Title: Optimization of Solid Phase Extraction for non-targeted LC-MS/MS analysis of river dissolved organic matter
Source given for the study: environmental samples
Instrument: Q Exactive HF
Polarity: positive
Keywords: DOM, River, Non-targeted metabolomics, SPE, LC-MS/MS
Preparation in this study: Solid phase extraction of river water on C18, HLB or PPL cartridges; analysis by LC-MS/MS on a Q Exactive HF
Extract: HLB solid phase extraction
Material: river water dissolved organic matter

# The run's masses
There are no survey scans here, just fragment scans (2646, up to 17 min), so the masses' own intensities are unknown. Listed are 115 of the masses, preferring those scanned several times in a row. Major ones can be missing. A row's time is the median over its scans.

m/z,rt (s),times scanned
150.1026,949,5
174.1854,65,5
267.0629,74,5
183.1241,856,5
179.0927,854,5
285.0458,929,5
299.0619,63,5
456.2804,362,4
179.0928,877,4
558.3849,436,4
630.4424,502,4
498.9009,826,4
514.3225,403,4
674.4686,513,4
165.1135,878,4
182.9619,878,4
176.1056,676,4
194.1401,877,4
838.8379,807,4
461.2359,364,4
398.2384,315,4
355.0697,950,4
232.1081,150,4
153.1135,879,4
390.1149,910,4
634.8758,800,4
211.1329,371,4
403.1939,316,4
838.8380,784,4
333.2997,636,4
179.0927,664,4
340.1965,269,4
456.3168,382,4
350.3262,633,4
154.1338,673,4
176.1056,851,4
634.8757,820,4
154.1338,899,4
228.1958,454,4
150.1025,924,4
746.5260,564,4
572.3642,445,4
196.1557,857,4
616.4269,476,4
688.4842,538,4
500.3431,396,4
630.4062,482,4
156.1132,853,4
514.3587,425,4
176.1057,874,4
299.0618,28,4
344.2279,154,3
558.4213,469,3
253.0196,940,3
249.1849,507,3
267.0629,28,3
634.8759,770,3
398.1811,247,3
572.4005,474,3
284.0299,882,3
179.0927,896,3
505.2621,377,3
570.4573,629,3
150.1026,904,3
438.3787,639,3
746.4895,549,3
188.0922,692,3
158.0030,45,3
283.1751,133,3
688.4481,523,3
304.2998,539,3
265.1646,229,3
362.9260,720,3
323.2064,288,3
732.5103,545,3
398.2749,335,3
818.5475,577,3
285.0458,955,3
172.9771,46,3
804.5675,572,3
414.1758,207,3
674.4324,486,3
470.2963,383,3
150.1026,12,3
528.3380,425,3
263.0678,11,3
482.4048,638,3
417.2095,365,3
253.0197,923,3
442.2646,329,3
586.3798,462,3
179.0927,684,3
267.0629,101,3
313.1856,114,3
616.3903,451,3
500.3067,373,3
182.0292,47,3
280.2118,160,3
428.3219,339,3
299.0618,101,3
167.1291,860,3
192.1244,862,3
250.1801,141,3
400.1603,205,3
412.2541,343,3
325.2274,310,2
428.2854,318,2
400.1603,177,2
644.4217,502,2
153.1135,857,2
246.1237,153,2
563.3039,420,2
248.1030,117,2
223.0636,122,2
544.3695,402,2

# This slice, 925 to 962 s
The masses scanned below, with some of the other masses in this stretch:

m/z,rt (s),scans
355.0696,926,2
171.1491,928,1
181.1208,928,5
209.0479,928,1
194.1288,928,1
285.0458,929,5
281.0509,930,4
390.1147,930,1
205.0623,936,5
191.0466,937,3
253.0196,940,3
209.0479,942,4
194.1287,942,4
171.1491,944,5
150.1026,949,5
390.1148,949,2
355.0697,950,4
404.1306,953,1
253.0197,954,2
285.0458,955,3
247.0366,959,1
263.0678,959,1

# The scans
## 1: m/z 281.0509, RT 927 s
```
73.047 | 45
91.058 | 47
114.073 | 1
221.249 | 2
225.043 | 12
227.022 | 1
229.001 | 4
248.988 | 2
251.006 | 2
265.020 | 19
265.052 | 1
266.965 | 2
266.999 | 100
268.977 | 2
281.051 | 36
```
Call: Reads as siloxane background ion.

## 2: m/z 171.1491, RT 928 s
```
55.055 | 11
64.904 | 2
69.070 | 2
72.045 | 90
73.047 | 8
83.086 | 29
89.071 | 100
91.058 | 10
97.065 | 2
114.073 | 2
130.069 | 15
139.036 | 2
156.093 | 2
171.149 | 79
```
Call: C9H19N2O+; most likely C9H18N2O as [M+H]+. No structure assigned.
Peaks:
m/z 55.055 C4H7+
m/z 72.045 C3H6NO+
m/z 83.086 C6H11+
m/z 89.071 C3H9N2O+
m/z 171.149 C9H19N2O+ (precursor)
Possible structures for C9H18N2O [M+H]+ (probability):
3-Cyclohexyl-1,1-dimethylurea, CN(C)C(=O)NC1CCCCC1 (0.14)
something else (0.86)

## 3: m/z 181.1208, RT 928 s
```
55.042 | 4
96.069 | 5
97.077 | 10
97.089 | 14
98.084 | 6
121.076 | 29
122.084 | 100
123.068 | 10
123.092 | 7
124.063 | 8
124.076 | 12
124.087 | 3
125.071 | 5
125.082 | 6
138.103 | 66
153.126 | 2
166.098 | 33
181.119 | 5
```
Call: Small ions: 166.098 C8H12N3O+, 138.103 C7H12N3+, 125.082 C5H9N4+, 125.071 C6H9N2O+, 124.076 C7H10NO+, 123.092 C7H11N2+, 121.076 C7H9N2+. Formula: undetermined. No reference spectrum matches.

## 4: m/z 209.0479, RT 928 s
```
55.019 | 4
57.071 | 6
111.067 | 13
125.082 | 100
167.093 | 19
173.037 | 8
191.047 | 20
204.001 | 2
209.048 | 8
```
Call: Small ions: 111.067 C4H7N4+. Formula: undetermined. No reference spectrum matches.

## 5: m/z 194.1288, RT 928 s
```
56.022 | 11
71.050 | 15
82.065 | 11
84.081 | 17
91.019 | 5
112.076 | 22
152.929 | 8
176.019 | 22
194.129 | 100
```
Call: Ion formula probably C10H16N3O+. This spectrum alone may not be enough to confirm it.
Peaks:
m/z 71.050 C4H7O+
m/z 82.065 C5H8N+
m/z 84.081 C5H10N+
m/z 112.076 C6H10NO+
m/z 194.129 C10H16N3O+ (precursor)
Possible structures for C10H15N3O [M+H]+ (probability):
Sabcomeline, CON=C(C#N)C1CN2CCC1CC2 (0.13)
3-[2-cyanoethyl(4-oxobutyl)amino]propanenitrile, N#CCCN(CCC#N)CCCC=O (0.03)
something else (0.84)

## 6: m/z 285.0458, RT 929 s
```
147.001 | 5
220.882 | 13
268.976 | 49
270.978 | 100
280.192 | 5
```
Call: Reads as inorganic or metal-containing ion.

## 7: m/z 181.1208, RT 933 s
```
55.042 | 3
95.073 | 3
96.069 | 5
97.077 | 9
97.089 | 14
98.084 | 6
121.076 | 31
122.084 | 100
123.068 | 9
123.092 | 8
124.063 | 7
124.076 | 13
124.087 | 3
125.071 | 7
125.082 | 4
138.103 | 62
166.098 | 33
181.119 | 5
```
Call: Small ions: 166.098 C8H12N3O+, 138.103 C7H12N3+, 125.071 C6H9N2O+, 124.076 C7H10NO+, 123.092 C7H11N2+, 121.076 C7H9N2+. Formula: undetermined. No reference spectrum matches.

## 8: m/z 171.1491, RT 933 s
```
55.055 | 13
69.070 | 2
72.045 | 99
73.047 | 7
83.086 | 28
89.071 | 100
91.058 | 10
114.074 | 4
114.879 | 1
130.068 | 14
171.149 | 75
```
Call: C9H19N2O+; most likely C9H18N2O as [M+H]+. No structure assigned.
Peaks:
m/z 55.055 C4H7+
m/z 72.045 C3H6NO+
m/z 83.086 C6H11+
m/z 89.071 C3H9N2O+
m/z 171.149 C9H19N2O+ (precursor)
Possible structures for C9H18N2O [M+H]+ (probability):
3-Cyclohexyl-1,1-dimethylurea, CN(C)C(=O)NC1CCCCC1 (0.14)
something else (0.86)

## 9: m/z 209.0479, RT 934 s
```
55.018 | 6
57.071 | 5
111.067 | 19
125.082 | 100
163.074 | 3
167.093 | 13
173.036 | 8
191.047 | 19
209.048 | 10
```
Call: Small ions: 111.067 C4H7N4+. Formula: undetermined. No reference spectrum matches.

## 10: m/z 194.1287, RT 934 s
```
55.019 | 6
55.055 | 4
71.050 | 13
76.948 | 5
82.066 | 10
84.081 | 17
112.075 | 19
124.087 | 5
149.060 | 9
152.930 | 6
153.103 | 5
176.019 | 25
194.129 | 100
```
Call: Ion formula C10H16N3O+; adduct and structure open. A better scan would help confirm this.
Peaks:
m/z 55.019 C3H3O+
m/z 55.055 C4H7+
m/z 71.050 C4H7O+
m/z 82.066 C5H8N+
m/z 84.081 C5H10N+
m/z 112.075 C6H10NO+
m/z 124.087 C6H10N3+
m/z 153.103 C8H13N2O+
m/z 194.129 C10H16N3O+ (precursor)

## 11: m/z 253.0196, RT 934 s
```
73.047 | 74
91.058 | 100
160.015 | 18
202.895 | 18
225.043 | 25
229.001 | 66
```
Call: Probably not a sample metabolite as such: iron adduct ion, FeC7H17O4S+.

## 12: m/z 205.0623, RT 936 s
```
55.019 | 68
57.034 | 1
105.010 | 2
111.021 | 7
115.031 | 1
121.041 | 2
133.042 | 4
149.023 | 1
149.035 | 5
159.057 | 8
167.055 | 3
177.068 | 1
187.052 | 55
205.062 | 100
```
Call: Neutral losses: H2O to 187.052, CH2O2 to 159.057. Formula: undetermined. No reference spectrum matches.

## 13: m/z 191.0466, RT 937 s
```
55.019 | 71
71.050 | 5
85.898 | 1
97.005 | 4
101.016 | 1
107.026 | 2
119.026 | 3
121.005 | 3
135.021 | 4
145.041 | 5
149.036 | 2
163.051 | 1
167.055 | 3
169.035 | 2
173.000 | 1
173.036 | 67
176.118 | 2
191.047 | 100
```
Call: Ion formula probably C7H12O4P+.
Peaks:
m/z 55.019 C3H3O+
m/z 71.050 C4H7O+
m/z 97.005 CH6O3P+
m/z 121.005 C3H6O3P+
m/z 135.021 C4H8O3P+
m/z 173.036 C7H10O3P+
m/z 191.047 C7H12O4P+ (precursor)

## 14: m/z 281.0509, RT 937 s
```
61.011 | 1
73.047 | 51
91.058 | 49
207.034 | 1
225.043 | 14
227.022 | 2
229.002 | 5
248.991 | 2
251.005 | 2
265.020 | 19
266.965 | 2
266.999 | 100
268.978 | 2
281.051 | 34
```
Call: Reads as siloxane background ion.

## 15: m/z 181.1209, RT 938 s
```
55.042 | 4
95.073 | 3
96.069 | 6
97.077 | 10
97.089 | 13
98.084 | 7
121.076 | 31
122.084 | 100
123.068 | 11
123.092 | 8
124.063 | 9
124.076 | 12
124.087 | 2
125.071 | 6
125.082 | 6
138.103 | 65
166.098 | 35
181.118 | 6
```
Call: Small ions: 166.098 C8H12N3O+, 138.103 C7H12N3+, 125.082 C5H9N4+, 125.071 C6H9N2O+, 124.076 C7H10NO+, 123.092 C7H11N2+, 121.076 C7H9N2+. Formula: undetermined. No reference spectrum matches.

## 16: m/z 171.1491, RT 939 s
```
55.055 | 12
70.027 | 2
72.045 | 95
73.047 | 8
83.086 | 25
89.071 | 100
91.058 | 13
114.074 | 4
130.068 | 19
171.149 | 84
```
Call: C9H19N2O+; most likely C9H18N2O as [M+H]+. No structure assigned.
Peaks:
m/z 55.055 C4H7+
m/z 72.045 C3H6NO+
m/z 83.086 C6H11+
m/z 89.071 C3H9N2O+
m/z 171.149 C9H19N2O+ (precursor)
Possible structures for C9H18N2O [M+H]+ (probability):
3-Cyclohexyl-1,1-dimethylurea, CN(C)C(=O)NC1CCCCC1 (0.14)
something else (0.86)

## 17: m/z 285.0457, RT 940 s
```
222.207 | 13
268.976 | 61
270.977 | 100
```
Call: Reads as inorganic or metal-containing ion. A better scan would help confirm this.

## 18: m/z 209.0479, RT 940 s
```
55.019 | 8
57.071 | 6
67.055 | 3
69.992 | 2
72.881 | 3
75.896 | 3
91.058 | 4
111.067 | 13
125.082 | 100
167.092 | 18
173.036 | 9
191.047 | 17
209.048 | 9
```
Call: Small ions: 111.067 C4H7N4+. Formula: undetermined. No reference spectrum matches.

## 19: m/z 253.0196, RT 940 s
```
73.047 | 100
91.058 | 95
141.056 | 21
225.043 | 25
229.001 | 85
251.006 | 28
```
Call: Probably not a sample metabolite as such: iron adduct ion, FeC7H17O4S+.

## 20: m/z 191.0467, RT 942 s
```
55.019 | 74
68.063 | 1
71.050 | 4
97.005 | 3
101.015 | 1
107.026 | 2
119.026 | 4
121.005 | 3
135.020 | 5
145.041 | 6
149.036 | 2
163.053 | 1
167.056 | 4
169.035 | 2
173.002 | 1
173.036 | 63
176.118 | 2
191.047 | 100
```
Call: Ion formula probably C7H12O4P+.
Peaks:
m/z 55.019 C3H3O+
m/z 71.050 C4H7O+
m/z 97.005 CH6O3P+
m/z 135.020 C4H8O3P+
m/z 173.036 C7H10O3P+
m/z 191.047 C7H12O4P+ (precursor)

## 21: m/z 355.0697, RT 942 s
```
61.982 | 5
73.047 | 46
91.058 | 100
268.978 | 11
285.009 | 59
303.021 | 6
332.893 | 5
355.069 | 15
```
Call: Reads as siloxane background ion.

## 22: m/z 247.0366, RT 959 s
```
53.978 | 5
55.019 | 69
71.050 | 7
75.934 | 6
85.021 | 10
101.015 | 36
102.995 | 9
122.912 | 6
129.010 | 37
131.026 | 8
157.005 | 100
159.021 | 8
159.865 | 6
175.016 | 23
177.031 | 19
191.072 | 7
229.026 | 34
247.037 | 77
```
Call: Probably not a sample metabolite as such: calcium adduct ion, CaC7H13NO6+.

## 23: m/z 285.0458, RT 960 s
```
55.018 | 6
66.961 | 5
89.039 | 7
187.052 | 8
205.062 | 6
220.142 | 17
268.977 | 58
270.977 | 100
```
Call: Reads as inorganic or metal-containing ion.

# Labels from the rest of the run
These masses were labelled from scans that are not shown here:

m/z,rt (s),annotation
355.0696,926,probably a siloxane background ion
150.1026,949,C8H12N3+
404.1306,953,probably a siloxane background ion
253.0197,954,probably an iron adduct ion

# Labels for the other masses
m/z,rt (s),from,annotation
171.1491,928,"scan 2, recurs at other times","probably C9H18N2O [M+H]+ (perhaps background, or a peak's tail)"
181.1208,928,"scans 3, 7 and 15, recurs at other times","unassigned (perhaps background, or a peak's tail)"
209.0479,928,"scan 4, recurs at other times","unassigned (perhaps background, or a peak's tail)"
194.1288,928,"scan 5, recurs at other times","tentatively C10H16N3O+ (perhaps background, or a peak's tail)"
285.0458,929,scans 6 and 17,probably an inorganic or metal-containing ion
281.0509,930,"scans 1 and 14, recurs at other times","probably a siloxane background ion (perhaps background, or a peak's tail)"
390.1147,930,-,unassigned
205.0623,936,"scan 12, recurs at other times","unassigned (perhaps background, or a peak's tail)"
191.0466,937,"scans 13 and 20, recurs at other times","tentatively C7H12O4P+ (perhaps background, or a peak's tail)"
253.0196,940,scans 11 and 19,probably an iron adduct ion
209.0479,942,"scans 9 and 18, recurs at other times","unassigned (perhaps background, or a peak's tail)"
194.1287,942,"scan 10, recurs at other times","probably C10H16N3O+ (perhaps background, or a peak's tail)"
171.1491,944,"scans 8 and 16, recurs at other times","probably C9H18N2O [M+H]+ (perhaps background, or a peak's tail)"
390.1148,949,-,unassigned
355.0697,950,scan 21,probably a siloxane background ion
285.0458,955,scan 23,probably an inorganic or metal-containing ion
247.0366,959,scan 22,probably a calcium adduct ion
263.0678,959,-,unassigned